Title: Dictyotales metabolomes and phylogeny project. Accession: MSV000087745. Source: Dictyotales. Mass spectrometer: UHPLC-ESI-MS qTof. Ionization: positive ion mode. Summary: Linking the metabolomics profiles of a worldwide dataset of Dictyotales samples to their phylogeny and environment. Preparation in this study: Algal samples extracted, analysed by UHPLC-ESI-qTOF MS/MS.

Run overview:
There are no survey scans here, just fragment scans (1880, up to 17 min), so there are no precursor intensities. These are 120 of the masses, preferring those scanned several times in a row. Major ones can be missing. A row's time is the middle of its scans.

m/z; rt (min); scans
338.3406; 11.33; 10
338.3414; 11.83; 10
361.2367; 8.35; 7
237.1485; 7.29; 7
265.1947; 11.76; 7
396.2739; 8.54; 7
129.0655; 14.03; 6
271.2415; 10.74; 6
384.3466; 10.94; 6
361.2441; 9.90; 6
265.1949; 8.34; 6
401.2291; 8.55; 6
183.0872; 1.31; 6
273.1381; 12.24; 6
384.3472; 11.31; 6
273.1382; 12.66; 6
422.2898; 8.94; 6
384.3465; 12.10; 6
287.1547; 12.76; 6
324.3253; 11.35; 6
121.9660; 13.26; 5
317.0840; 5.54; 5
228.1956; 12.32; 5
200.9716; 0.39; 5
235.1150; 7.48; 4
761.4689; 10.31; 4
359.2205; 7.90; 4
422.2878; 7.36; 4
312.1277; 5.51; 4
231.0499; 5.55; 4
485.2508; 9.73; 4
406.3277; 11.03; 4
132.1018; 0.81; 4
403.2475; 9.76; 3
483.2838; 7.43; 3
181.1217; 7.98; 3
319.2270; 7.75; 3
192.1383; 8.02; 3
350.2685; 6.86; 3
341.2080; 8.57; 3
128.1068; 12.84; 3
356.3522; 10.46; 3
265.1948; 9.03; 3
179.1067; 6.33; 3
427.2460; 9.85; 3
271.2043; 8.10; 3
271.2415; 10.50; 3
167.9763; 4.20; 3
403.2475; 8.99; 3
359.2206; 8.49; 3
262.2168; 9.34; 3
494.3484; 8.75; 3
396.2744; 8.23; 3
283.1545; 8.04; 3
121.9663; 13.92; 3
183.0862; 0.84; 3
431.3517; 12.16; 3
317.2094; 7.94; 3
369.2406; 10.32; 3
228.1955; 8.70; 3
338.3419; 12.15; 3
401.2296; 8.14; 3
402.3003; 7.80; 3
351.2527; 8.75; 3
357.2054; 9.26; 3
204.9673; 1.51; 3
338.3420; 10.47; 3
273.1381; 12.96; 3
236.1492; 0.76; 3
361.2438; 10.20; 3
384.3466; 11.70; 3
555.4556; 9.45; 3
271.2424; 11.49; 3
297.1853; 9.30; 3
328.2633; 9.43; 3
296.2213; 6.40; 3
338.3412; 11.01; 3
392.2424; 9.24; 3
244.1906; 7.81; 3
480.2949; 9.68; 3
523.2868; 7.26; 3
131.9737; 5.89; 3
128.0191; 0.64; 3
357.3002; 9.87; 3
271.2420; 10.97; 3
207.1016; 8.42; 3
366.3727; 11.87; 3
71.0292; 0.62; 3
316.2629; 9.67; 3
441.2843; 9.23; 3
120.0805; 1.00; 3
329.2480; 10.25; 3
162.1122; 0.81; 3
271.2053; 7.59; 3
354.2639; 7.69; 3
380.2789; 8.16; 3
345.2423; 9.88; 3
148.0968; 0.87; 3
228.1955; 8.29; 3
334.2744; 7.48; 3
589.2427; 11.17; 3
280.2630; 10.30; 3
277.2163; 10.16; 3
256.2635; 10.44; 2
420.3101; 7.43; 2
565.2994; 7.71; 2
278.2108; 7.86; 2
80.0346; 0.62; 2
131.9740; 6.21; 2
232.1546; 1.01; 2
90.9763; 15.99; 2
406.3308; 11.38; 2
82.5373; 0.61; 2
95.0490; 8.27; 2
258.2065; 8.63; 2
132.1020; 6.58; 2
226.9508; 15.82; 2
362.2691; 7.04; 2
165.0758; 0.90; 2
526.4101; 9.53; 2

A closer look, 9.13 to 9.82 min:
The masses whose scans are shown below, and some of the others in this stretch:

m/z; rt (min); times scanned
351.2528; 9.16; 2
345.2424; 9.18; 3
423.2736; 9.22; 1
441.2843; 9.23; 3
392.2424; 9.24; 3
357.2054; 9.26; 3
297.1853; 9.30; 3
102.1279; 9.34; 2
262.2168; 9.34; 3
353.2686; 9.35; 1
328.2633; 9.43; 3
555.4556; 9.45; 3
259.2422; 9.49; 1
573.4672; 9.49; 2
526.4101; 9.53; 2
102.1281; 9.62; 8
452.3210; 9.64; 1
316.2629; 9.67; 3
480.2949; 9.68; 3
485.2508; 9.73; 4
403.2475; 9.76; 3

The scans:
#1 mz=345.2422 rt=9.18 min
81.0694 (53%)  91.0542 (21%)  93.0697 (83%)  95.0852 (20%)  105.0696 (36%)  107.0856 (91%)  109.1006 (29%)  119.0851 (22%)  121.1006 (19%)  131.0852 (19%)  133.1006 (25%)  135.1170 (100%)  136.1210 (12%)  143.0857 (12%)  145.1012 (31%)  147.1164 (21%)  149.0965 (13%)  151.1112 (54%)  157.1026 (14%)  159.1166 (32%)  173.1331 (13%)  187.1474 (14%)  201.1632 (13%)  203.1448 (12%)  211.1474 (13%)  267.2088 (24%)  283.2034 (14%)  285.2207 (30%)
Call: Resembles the [M+H]+ spectrum of FA 20:5 ethyl ester (m/z 331.2632); the precursor differs by +O -H2. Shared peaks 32, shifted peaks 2. Ion C22H33O3+, neutral C22H32O3. The scaffold is a hypothesis.
Assigned peaks:
  m/z 81.0694 C6H9+
  m/z 91.0542 C7H7+
  m/z 93.0697 C7H9+
  m/z 95.0852 C7H11+
  m/z 105.0696 C8H9+
  m/z 107.0856 C8H11+
  m/z 109.1006 C8H13+
  m/z 119.0851 C9H11+
  m/z 121.1006 C9H13+
  m/z 131.0852 C10H11+
  m/z 133.1006 C10H13+
  m/z 135.1170 C10H15+
  m/z 145.1012 C11H13+
  m/z 147.1164 C11H15+
  m/z 149.0965 C10H13O+
  m/z 159.1166 C12H15+
  m/z 173.1331 C13H17+
  m/z 187.1474 C14H19+
  m/z 201.1632 C15H21+
  m/z 211.1474 C16H19+
  m/z 267.2088 C20H27+
  m/z 285.2207 C20H29O+

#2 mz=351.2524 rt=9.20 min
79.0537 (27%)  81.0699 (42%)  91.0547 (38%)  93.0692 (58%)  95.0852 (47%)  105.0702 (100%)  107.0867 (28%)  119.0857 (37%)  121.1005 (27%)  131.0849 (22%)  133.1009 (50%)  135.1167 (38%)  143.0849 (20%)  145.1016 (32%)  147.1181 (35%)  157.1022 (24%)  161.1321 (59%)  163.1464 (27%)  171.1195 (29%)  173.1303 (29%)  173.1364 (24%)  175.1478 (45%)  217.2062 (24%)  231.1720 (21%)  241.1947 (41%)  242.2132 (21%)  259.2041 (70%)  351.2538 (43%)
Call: A weak lead: MG 18:4, C21H34O4, [M+H]+.
Assigned peaks:
  m/z 79.0537 C6H7+
  m/z 81.0699 C6H9+
  m/z 91.0547 C7H7+
  m/z 93.0692 C7H9+
  m/z 95.0852 C7H11+
  m/z 105.0702 C8H9+
  m/z 107.0867 C8H11+
  m/z 119.0857 C9H11+
  m/z 121.1005 C9H13+
  m/z 131.0849 C10H11+
  m/z 133.1009 C10H13+
  m/z 135.1167 C10H15+
  m/z 143.0849 C11H11+
  m/z 145.1016 C11H13+
  m/z 157.1022 C12H13+
  m/z 161.1321 C12H17+
  m/z 175.1478 C13H19+
  m/z 241.1947 C18H25+
  m/z 259.2041 C18H27O+
  m/z 351.2538 precursor

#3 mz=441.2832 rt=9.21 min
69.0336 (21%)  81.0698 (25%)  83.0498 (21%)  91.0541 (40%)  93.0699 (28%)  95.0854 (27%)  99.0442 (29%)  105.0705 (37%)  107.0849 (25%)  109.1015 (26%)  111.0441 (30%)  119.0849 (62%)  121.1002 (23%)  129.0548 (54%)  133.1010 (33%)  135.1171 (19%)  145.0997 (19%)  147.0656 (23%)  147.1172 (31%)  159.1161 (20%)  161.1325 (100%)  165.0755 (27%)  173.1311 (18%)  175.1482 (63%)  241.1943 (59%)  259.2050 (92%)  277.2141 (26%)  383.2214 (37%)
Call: A weak lead: FA 18:4 ester of mannitol, C24H40O7, [M+H]+.
Assigned peaks:
  m/z 69.0336 C4H5O+
  m/z 81.0698 C6H9+
  m/z 83.0498 C5H7O+
  m/z 91.0541 C7H7+
  m/z 93.0699 C7H9+
  m/z 95.0854 C7H11+
  m/z 99.0442 C5H7O2+
  m/z 105.0705 C8H9+
  m/z 107.0849 C8H11+
  m/z 109.1015 C8H13+
  m/z 111.0441 C6H7O2+
  m/z 119.0849 C9H11+
  m/z 121.1002 C9H13+
  m/z 129.0548 C6H9O3+
  m/z 133.1010 C10H13+
  m/z 135.1171 C10H15+
  m/z 147.0656 C6H11O4+
  m/z 147.1172 C11H15+
  m/z 159.1161 C12H15+
  m/z 161.1325 C12H17+
  m/z 165.0755 C6H13O5+
  m/z 173.1311 C13H17+
  m/z 175.1482 C13H19+
  m/z 241.1943 C18H25+
  m/z 259.2050 C18H27O+
  m/z 277.2141 C18H29O2+

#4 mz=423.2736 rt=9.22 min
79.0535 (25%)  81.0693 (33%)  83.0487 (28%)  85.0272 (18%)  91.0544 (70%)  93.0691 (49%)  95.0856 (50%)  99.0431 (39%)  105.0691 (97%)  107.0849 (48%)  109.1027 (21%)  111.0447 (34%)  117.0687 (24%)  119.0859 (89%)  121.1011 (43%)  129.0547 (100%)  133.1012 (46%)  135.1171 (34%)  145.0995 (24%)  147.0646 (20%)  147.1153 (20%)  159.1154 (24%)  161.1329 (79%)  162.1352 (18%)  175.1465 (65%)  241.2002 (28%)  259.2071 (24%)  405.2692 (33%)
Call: Appears at about the same time as scan 3, and together they fit one molecule, C24H40O7, as [M+H]+ there and [M+H-H2O]+ here. So this ion is probably C24H39O6+.
Assigned peaks:
  m/z 79.0535 C6H7+
  m/z 81.0693 C6H9+
  m/z 83.0487 C5H7O+
  m/z 85.0272 C4H5O2+
  m/z 91.0544 C7H7+
  m/z 93.0691 C7H9+
  m/z 95.0856 C7H11+
  m/z 99.0431 C5H7O2+
  m/z 105.0691 C8H9+
  m/z 107.0849 C8H11+
  m/z 111.0447 C6H7O2+
  m/z 117.0687 C9H9+
  m/z 119.0859 C9H11+
  m/z 121.1011 C9H13+
  m/z 129.0547 C6H9O3+
  m/z 133.1012 C10H13+
  m/z 135.1171 C10H15+
  m/z 147.0646 C6H11O4+
  m/z 161.1329 C12H17+
  m/z 259.2071 C18H27O+

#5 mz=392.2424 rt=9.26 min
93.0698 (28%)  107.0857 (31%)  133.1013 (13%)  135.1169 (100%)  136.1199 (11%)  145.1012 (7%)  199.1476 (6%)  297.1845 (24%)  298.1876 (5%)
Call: Ion C22H34NO5+, likely [M+NH4]+ of C22H30O5; structure open.
Assigned peaks:
  m/z 93.0698 C7H9+
  m/z 107.0857 C8H11+
  m/z 133.1013 C10H13+
  m/z 135.1169 C10H15+
  m/z 145.1012 C11H13+
  m/z 199.1476 C15H19+
  m/z 297.1845 C20H25O2+

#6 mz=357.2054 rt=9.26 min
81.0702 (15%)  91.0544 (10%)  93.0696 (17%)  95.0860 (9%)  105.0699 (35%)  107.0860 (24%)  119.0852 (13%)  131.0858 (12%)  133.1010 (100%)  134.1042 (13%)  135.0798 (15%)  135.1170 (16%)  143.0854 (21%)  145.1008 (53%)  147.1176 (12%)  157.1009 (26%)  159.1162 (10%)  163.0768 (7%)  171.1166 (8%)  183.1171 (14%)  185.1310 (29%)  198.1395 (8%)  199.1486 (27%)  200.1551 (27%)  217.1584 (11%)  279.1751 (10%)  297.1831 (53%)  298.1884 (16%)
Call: Comes out with scan 5, and together they fit one molecule, C22H30O5, as [M+NH4]+ there and [M+H-H2O]+ here. The ion is then C22H29O4+.
Assigned peaks:
  m/z 81.0702 C6H9+
  m/z 91.0544 C7H7+
  m/z 93.0696 C7H9+
  m/z 95.0860 C7H11+
  m/z 105.0699 C8H9+
  m/z 107.0860 C8H11+
  m/z 119.0852 C9H11+
  m/z 131.0858 C10H11+
  m/z 133.1010 C10H13+
  m/z 135.0798 C9H11O+
  m/z 135.1170 C10H15+
  m/z 143.0854 C11H11+
  m/z 145.1008 C11H13+
  m/z 147.1176 C11H15+
  m/z 157.1009 C12H13+
  m/z 159.1162 C12H15+
  m/z 171.1166 C13H15+
  m/z 183.1171 C14H15+
  m/z 185.1310 C14H17+
  m/z 199.1486 C15H19+
  m/z 200.1551 C15H20+•
  m/z 217.1584 C15H21O+
  m/z 279.1751 C20H23O+
  m/z 297.1831 C20H25O2+

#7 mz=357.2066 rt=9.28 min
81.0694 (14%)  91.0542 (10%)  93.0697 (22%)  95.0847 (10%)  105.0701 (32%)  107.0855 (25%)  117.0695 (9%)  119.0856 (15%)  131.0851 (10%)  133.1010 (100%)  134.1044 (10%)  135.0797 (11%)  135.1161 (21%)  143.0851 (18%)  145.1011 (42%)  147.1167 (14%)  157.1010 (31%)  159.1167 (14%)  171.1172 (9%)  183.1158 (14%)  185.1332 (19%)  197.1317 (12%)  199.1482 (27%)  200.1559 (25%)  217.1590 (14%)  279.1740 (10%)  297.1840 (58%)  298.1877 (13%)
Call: Appears at about the same time as scan 5, and the two masses fit one molecule, C22H30O5, as [M+NH4]+ there and [M+H-H2O]+ here. That would make the ion C22H29O4+.
Assigned peaks:
  m/z 81.0694 C6H9+
  m/z 91.0542 C7H7+
  m/z 93.0697 C7H9+
  m/z 95.0847 C7H11+
  m/z 105.0701 C8H9+
  m/z 107.0855 C8H11+
  m/z 117.0695 C9H9+
  m/z 119.0856 C9H11+
  m/z 131.0851 C10H11+
  m/z 133.1010 C10H13+
  m/z 135.0797 C9H11O+
  m/z 135.1161 C10H15+
  m/z 143.0851 C11H11+
  m/z 145.1011 C11H13+
  m/z 147.1167 C11H15+
  m/z 157.1010 C12H13+
  m/z 159.1167 C12H15+
  m/z 171.1172 C13H15+
  m/z 183.1158 C14H15+
  m/z 185.1332 C14H17+
  m/z 197.1317 C15H17+
  m/z 199.1482 C15H19+
  m/z 200.1559 C15H20+•
  m/z 217.1590 C15H21O+
  m/z 279.1740 C20H23O+
  m/z 297.1840 C20H25O2+

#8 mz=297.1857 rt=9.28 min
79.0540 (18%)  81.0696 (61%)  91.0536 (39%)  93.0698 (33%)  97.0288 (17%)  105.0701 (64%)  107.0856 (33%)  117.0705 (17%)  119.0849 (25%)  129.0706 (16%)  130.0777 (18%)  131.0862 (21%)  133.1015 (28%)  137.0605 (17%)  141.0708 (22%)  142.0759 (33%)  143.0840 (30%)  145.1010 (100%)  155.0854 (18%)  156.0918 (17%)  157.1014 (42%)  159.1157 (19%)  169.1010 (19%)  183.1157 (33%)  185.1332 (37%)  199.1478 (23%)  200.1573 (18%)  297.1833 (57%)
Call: Composition C20H25O2+; not identified further.
Assigned peaks:
  m/z 79.0540 C6H7+
  m/z 81.0696 C6H9+
  m/z 91.0536 C7H7+
  m/z 93.0698 C7H9+
  m/z 97.0288 C5H5O2+
  m/z 105.0701 C8H9+
  m/z 107.0856 C8H11+
  m/z 117.0705 C9H9+
  m/z 119.0849 C9H11+
  m/z 129.0706 C10H9+
  m/z 130.0777 C10H10+•
  m/z 131.0862 C10H11+
  m/z 133.1015 C10H13+
  m/z 137.0605 C8H9O2+
  m/z 141.0708 C11H9+
  m/z 145.1010 C11H13+
  m/z 155.0854 C12H11+
  m/z 157.1014 C12H13+
  m/z 159.1157 C12H15+
  m/z 169.1010 C13H13+
  m/z 183.1157 C14H15+
  m/z 185.1332 C14H17+
  m/z 199.1478 C15H19+
  m/z 200.1573 C15H20+•
  m/z 297.1833 precursor

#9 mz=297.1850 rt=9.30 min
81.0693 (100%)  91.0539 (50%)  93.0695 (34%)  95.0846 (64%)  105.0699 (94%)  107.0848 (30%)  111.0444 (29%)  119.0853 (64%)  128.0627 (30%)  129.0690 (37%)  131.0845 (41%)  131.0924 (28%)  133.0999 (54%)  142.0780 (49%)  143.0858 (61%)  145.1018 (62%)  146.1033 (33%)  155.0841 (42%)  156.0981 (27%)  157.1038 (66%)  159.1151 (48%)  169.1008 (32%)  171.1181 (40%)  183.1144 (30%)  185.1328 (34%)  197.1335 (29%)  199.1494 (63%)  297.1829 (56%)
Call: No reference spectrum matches. Formula: undetermined. Small ions: 169.1008 C13H13+, 145.1018 C11H13+, 143.0858 C11H11+, 119.0853 C9H11+, 105.0699 C8H9+, 93.0695 C7H9+, 91.0539 C7H7+, 81.0693 C6H9+.

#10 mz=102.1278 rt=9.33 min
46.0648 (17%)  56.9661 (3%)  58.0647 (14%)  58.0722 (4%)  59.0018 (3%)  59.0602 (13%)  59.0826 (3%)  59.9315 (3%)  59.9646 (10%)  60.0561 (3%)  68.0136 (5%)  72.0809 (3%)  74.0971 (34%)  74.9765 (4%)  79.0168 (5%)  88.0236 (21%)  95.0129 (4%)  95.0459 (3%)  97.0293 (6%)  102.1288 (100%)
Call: Tentatively Triethylamine, CCN(CC)CC (C6H15N, [M+H]+).

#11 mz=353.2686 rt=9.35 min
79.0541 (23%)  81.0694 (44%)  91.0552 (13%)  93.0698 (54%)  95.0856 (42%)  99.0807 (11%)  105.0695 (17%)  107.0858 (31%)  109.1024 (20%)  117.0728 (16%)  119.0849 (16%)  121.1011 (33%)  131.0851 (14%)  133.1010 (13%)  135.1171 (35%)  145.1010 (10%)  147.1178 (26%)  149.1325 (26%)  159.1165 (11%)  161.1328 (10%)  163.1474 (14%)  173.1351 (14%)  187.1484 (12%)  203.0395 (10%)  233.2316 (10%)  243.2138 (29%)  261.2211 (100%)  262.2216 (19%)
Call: A weak lead: MG 18:3, C21H36O4, [M+H]+.
Assigned peaks:
  m/z 79.0541 C6H7+
  m/z 81.0694 C6H9+
  m/z 91.0552 C7H7+
  m/z 93.0698 C7H9+
  m/z 95.0856 C7H11+
  m/z 99.0807 C6H11O+
  m/z 105.0695 C8H9+
  m/z 107.0858 C8H11+
  m/z 119.0849 C9H11+
  m/z 121.1011 C9H13+
  m/z 131.0851 C10H11+
  m/z 133.1010 C10H13+
  m/z 135.1171 C10H15+
  m/z 145.1010 C11H13+
  m/z 147.1178 C11H15+
  m/z 149.1325 C11H17+
  m/z 159.1165 C12H15+
  m/z 161.1328 C12H17+
  m/z 163.1474 C12H19+
  m/z 187.1484 C14H19+
  m/z 261.2211 C18H29O+

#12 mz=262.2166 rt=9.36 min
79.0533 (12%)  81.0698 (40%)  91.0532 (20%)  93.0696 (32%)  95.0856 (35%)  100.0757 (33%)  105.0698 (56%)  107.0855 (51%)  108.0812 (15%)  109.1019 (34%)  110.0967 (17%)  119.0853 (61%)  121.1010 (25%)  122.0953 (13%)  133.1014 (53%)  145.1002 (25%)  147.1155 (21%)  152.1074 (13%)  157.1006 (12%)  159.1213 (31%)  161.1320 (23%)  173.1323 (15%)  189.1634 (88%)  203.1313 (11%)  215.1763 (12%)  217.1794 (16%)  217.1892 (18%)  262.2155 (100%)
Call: Tentative composition C17H28NO+.
Assigned peaks:
  m/z 79.0533 C6H7+
  m/z 81.0698 C6H9+
  m/z 91.0532 C7H7+
  m/z 93.0696 C7H9+
  m/z 95.0856 C7H11+
  m/z 100.0757 C5H10NO+
  m/z 105.0698 C8H9+
  m/z 107.0855 C8H11+
  m/z 108.0812 C7H10N+
  m/z 109.1019 C8H13+
  m/z 110.0967 C7H12N+
  m/z 119.0853 C9H11+
  m/z 121.1010 C9H13+
  m/z 122.0953 C8H12N+
  m/z 133.1014 C10H13+
  m/z 145.1002 C11H13+
  m/z 147.1155 C11H15+
  m/z 152.1074 C9H14NO+
  m/z 161.1320 C12H17+
  m/z 173.1323 C13H17+
  m/z 189.1634 C14H21+
  m/z 262.2155 precursor

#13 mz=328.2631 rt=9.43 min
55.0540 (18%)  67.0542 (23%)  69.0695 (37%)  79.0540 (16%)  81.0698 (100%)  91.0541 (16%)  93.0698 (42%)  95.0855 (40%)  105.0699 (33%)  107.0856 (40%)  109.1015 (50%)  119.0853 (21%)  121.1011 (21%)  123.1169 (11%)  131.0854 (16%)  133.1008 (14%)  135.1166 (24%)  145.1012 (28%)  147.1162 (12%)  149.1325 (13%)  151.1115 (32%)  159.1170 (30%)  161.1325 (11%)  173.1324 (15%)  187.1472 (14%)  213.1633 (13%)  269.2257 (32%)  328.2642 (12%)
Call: Tentative composition C22H34NO+.
Assigned peaks:
  m/z 55.0540 C4H7+
  m/z 67.0542 C5H7+
  m/z 69.0695 C5H9+
  m/z 79.0540 C6H7+
  m/z 81.0698 C6H9+
  m/z 91.0541 C7H7+
  m/z 93.0698 C7H9+
  m/z 95.0855 C7H11+
  m/z 105.0699 C8H9+
  m/z 107.0856 C8H11+
  m/z 109.1015 C8H13+
  m/z 119.0853 C9H11+
  m/z 121.1011 C9H13+
  m/z 123.1169 C9H15+
  m/z 131.0854 C10H11+
  m/z 133.1008 C10H13+
  m/z 135.1166 C10H15+
  m/z 145.1012 C11H13+
  m/z 147.1162 C11H15+
  m/z 149.1325 C11H17+
  m/z 151.1115 C10H15O+
  m/z 159.1170 C12H15+
  m/z 161.1325 C12H17+
  m/z 173.1324 C13H17+
  m/z 187.1472 C14H19+
  m/z 213.1633 C16H21+
  m/z 269.2257 C20H29+
  m/z 328.2642 precursor

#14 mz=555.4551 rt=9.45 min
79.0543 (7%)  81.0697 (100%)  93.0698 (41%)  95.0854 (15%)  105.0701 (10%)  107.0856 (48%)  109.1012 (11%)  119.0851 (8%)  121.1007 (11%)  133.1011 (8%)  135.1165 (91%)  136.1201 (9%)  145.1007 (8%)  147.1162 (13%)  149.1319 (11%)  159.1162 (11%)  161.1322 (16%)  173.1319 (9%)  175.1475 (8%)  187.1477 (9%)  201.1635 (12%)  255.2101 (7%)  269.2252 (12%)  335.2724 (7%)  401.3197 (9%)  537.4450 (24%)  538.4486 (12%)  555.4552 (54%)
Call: Ion C40H59O+, likely [M+H]+ of C40H58O; structure open.
Assigned peaks:
  m/z 79.0543 C6H7+
  m/z 81.0697 C6H9+
  m/z 93.0698 C7H9+
  m/z 95.0854 C7H11+
  m/z 105.0701 C8H9+
  m/z 107.0856 C8H11+
  m/z 109.1012 C8H13+
  m/z 119.0851 C9H11+
  m/z 121.1007 C9H13+
  m/z 133.1011 C10H13+
  m/z 135.1165 C10H15+
  m/z 145.1007 C11H13+
  m/z 147.1162 C11H15+
  m/z 149.1319 C11H17+
  m/z 159.1162 C12H15+
  m/z 161.1322 C12H17+
  m/z 173.1319 C13H17+
  m/z 175.1475 C13H19+
  m/z 187.1477 C14H19+
  m/z 201.1635 C15H21+
  m/z 255.2101 C19H27+
  m/z 269.2252 C20H29+
  m/z 335.2724 C25H35+
  m/z 401.3197 C30H41+
  m/z 537.4450 C40H57+
  m/z 555.4552 precursor

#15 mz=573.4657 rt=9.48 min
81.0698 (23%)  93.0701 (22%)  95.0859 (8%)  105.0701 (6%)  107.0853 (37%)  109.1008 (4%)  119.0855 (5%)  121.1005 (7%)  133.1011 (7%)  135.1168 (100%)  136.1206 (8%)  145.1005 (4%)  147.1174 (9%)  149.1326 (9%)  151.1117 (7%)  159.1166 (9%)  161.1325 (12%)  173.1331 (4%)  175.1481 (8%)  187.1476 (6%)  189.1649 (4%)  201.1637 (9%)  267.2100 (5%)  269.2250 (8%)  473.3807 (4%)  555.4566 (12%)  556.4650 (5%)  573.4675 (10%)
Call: Tentative composition C40H61O2+. This ion alone may not settle the call.
Assigned peaks:
  m/z 81.0698 C6H9+
  m/z 93.0701 C7H9+
  m/z 95.0859 C7H11+
  m/z 105.0701 C8H9+
  m/z 107.0853 C8H11+
  m/z 109.1008 C8H13+
  m/z 119.0855 C9H11+
  m/z 121.1005 C9H13+
  m/z 133.1011 C10H13+
  m/z 135.1168 C10H15+
  m/z 145.1005 C11H13+
  m/z 147.1174 C11H15+
  m/z 149.1326 C11H17+
  m/z 151.1117 C10H15O+
  m/z 159.1166 C12H15+
  m/z 161.1325 C12H17+
  m/z 173.1331 C13H17+
  m/z 175.1481 C13H19+
  m/z 187.1476 C14H19+
  m/z 189.1649 C14H21+
  m/z 201.1637 C15H21+
  m/z 267.2100 C20H27+
  m/z 269.2250 C20H29+
  m/z 473.3807 C34H49O+
  m/z 555.4566 C40H59O+
  m/z 573.4675 precursor

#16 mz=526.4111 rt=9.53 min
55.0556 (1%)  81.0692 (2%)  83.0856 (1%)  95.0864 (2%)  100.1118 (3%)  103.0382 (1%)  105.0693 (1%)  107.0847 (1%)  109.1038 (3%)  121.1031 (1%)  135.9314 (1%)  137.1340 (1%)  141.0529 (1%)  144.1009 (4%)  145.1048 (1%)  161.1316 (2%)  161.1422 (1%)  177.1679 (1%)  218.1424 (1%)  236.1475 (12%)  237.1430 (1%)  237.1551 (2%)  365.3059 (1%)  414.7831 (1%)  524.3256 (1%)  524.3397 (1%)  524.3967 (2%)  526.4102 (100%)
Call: Level 3: LDGTS 20:2 | C30H55NO6 | [M+H]+.
Assigned peaks:
  m/z 81.0692 C6H9+
  m/z 83.0856 C6H11+
  m/z 95.0864 C7H11+
  m/z 100.1118 C6H14N+
  m/z 103.0382 C4H7O3+
  m/z 105.0693 C8H9+
  m/z 107.0847 C8H11+
  m/z 144.1009 C7H14NO2+
  m/z 161.1316 C12H17+
  m/z 236.1475 C10H22NO5+
  m/z 365.3059 C23H41O3+
  m/z 526.4102 precursor

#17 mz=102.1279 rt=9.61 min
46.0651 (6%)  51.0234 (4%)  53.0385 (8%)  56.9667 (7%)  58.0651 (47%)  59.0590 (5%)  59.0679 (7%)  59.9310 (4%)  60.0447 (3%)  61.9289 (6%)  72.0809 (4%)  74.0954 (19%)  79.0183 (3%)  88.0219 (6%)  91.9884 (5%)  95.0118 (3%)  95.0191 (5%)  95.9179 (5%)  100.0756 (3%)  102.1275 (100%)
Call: Ion C6H16N+, likely [M+H]+ of C6H15N; structure open.
Structure candidates for C6H15N [M+H]+, most likely first:
  Triethylamine, CCN(CC)CC 0.36
  hexylamine, CCCCCCN 0.30
  other 0.34
Assigned peaks:
  m/z 46.0651 C2H8N+
  m/z 58.0651 C3H8N+
  m/z 72.0809 C4H10N+
  m/z 74.0954 C4H12N+
  m/z 102.1275 precursor

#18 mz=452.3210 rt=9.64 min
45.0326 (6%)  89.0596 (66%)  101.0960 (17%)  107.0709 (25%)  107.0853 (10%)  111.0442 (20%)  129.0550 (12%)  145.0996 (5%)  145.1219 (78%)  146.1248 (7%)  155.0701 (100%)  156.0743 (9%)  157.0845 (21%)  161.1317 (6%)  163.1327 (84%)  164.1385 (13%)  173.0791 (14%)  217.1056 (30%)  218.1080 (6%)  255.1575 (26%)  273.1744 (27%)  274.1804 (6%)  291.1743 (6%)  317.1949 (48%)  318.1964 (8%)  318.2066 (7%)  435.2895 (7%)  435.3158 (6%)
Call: Tentatively Bis[2-(2-butoxyethoxy)ethyl] hexandioate, CCCCOCCOCCOC(=O)CCCCC(=O)OCCOCCOCCCC (C22H42O8, [M+NH4]+).
Structure candidates for C22H42O8 [M+NH4]+, most likely first:
  Bis[2-(2-butoxyethoxy)ethyl] hexandioate, CCCCOCCOCCOC(=O)CCCCC(=O)OCCOCCOCCCC 0.55
  bis[2-(2-butoxyethoxy)ethyl] 2-propylpropanedioate, CCCCOCCOCCOC(=O)C(CCC)C(=O)OCCOCCOCCCC 0.03
  other 0.42
Assigned peaks:
  m/z 45.0326 C2H5O+
  m/z 89.0596 C4H9O2+
  m/z 101.0960 C6H13O+
  m/z 107.0709 C4H11O3+
  m/z 107.0853 C8H11+
  m/z 111.0442 C6H7O2+
  m/z 129.0550 C6H9O3+
  m/z 145.1219 C8H17O2+
  m/z 155.0701 C8H11O3+
  m/z 161.1317 C12H17+
  m/z 163.1327 C8H19O3+
  m/z 217.1056 C10H17O5+

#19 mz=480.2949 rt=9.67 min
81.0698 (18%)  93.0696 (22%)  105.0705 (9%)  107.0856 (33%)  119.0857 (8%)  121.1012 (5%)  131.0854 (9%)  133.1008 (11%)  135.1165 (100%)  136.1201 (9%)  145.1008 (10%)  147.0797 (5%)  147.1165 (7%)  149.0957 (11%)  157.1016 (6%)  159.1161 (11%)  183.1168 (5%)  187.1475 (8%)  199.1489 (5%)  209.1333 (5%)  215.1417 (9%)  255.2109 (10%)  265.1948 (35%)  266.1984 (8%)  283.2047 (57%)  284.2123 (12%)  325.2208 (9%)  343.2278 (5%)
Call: Ion C26H42NO7+, likely [M+NH4]+ of C26H38O7; structure open.
Assigned peaks:
  m/z 81.0698 C6H9+
  m/z 93.0696 C7H9+
  m/z 105.0705 C8H9+
  m/z 107.0856 C8H11+
  m/z 119.0857 C9H11+
  m/z 121.1012 C9H13+
  m/z 131.0854 C10H11+
  m/z 133.1008 C10H13+
  m/z 135.1165 C10H15+
  m/z 145.1008 C11H13+
  m/z 147.0797 C10H11O+
  m/z 147.1165 C11H15+
  m/z 149.0957 C10H13O+
  m/z 157.1016 C12H13+
  m/z 159.1161 C12H15+
  m/z 183.1168 C14H15+
  m/z 187.1475 C14H19+
  m/z 199.1489 C15H19+
  m/z 209.1333 C16H17+
  m/z 215.1417 C15H19O+
  m/z 255.2109 C19H27+
  m/z 283.2047 C20H27O+
  m/z 284.2123 C20H28O+•
  m/z 325.2208 C15H33O7+
  m/z 343.2278 C22H31O3+

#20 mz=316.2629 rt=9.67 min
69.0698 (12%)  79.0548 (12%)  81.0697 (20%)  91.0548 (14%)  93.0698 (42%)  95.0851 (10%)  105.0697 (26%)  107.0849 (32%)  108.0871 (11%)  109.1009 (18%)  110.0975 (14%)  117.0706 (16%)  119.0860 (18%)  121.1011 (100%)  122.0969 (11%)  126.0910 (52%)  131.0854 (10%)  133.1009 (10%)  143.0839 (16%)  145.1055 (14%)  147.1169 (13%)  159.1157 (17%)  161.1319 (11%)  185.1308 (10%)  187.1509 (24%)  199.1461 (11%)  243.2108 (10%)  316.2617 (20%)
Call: Tentative composition C21H34NO+.
Assigned peaks:
  m/z 69.0698 C5H9+
  m/z 79.0548 C6H7+
  m/z 81.0697 C6H9+
  m/z 91.0548 C7H7+
  m/z 93.0698 C7H9+
  m/z 95.0851 C7H11+
  m/z 105.0697 C8H9+
  m/z 107.0849 C8H11+
  m/z 109.1009 C8H13+
  m/z 110.0975 C7H12N+
  m/z 117.0706 C9H9+
  m/z 119.0860 C9H11+
  m/z 121.1011 C9H13+
  m/z 122.0969 C8H12N+
  m/z 126.0910 C7H12NO+
  m/z 131.0854 C10H11+
  m/z 133.1009 C10H13+
  m/z 147.1169 C11H15+
  m/z 159.1157 C12H15+
  m/z 161.1319 C12H17+
  m/z 243.2108 C18H27+
  m/z 316.2617 precursor

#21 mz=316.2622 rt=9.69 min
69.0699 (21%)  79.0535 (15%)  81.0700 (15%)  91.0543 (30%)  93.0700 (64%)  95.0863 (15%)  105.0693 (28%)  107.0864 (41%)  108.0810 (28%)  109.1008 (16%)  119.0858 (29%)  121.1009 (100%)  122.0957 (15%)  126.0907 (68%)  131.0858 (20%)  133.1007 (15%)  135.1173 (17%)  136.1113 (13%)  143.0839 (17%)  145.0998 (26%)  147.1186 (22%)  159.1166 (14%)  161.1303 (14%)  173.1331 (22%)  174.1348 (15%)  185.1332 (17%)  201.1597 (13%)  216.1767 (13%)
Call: Tentative composition C21H34NO+.
Assigned peaks:
  m/z 69.0699 C5H9+
  m/z 79.0535 C6H7+
  m/z 81.0700 C6H9+
  m/z 91.0543 C7H7+
  m/z 93.0700 C7H9+
  m/z 95.0863 C7H11+
  m/z 105.0693 C8H9+
  m/z 107.0864 C8H11+
  m/z 108.0810 C7H10N+
  m/z 109.1008 C8H13+
  m/z 119.0858 C9H11+
  m/z 121.1009 C9H13+
  m/z 122.0957 C8H12N+
  m/z 126.0907 C7H12NO+
  m/z 131.0858 C10H11+
  m/z 133.1007 C10H13+
  m/z 135.1173 C10H15+
  m/z 136.1113 C9H14N+
  m/z 159.1166 C12H15+
  m/z 173.1331 C13H17+
  m/z 185.1332 C14H17+

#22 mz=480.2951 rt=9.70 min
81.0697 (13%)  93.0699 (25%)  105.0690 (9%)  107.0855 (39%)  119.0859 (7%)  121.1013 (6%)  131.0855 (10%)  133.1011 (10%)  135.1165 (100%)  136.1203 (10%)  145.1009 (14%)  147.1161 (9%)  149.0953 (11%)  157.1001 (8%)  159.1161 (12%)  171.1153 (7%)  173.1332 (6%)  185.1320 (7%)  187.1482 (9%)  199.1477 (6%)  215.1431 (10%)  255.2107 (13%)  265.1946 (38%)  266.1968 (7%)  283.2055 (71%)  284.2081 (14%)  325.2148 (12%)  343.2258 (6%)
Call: Ion C26H42NO7+, likely [M+NH4]+ of C26H38O7; structure open.
Assigned peaks:
  m/z 81.0697 C6H9+
  m/z 93.0699 C7H9+
  m/z 105.0690 C8H9+
  m/z 107.0855 C8H11+
  m/z 119.0859 C9H11+
  m/z 121.1013 C9H13+
  m/z 131.0855 C10H11+
  m/z 133.1011 C10H13+
  m/z 135.1165 C10H15+
  m/z 145.1009 C11H13+
  m/z 147.1161 C11H15+
  m/z 149.0953 C10H13O+
  m/z 157.1001 C12H13+
  m/z 159.1161 C12H15+
  m/z 173.1332 C13H17+
  m/z 185.1320 C14H17+
  m/z 187.1482 C14H19+
  m/z 199.1477 C15H19+
  m/z 215.1431 C15H19O+
  m/z 255.2107 C19H27+
  m/z 283.2055 C20H27O+
  m/z 343.2258 C22H31O3+

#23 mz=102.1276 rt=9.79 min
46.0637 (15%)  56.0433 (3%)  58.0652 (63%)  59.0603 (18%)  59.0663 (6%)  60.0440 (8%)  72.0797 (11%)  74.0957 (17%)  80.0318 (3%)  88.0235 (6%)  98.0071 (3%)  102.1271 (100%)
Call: Ion C6H16N+, likely [M+H]+ of C6H15N; structure open. This scan alone may not settle the call.
Structure candidates for C6H15N [M+H]+, most likely first:
  Triethylamine, CCN(CC)CC 0.46
  other 0.54
Assigned peaks:
  m/z 58.0652 C3H8N+
  m/z 72.0797 C4H10N+
  m/z 74.0957 C4H12N+
  m/z 102.1271 precursor

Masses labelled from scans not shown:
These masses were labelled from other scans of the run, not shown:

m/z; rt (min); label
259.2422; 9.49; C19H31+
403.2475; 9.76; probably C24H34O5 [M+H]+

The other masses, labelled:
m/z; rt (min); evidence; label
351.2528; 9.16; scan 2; tentatively MG 18:4, C21H34O4 [M+H]+
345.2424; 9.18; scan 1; probably C22H32O3 [M+H]+
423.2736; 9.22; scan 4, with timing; probably [M+H-H2O]+ of the molecule that gives 441.2843 (tentatively FA 18:4 ester of mannitol)
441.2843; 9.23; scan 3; tentatively FA 18:4 ester of mannitol, C24H40O7 [M+H]+
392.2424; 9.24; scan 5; probably C22H30O5 [M+NH4]+
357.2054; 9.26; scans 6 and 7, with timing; probably [M+H-H2O]+ of the molecule that gives 392.2424 (C22H30O5)
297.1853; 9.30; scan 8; C20H25O2+
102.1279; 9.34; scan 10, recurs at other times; tentatively Triethylamine, C6H15N [M+H]+, usually a lab contaminant (perhaps background, or a peak's tail)
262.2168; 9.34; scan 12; tentatively C17H28NO+
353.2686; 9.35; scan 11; tentatively MG 18:3, C21H36O4 [M+H]+
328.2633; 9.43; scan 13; tentatively C22H34NO+
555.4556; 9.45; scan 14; probably C40H58O [M+H]+
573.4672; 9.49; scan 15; tentatively C40H61O2+
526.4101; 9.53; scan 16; LDGTS 20:2, C30H55NO6 [M+H]+
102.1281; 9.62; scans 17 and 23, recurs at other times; probably C6H15N [M+H]+ (perhaps background, or a peak's tail)
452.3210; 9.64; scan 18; tentatively Bis[2-(2-butoxyethoxy)ethyl] hexandioate, C22H42O8 [M+NH4]+, usually a lab contaminant
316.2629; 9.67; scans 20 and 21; tentatively C21H34NO+
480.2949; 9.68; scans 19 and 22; probably C26H38O7 [M+NH4]+
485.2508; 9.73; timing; probably [M+Na]+ of the molecule that gives 480.2949 (C26H38O7)

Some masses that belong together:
- At 9.23 min, 2 masses probably come from one molecule, tentatively FA 18:4 ester of mannitol (C24H40O7): 441.2843 [M+H]+ and 423.2736 [M+H-H2O]+.
- At 9.24 min, 2 masses probably come from one molecule, C22H30O5: 392.2424 [M+NH4]+ and 357.2054 [M+H-H2O]+.
- At 9.68 min, 2 masses probably come from one molecule, C26H38O7: 480.2949 [M+NH4]+ and 485.2508 [M+Na]+.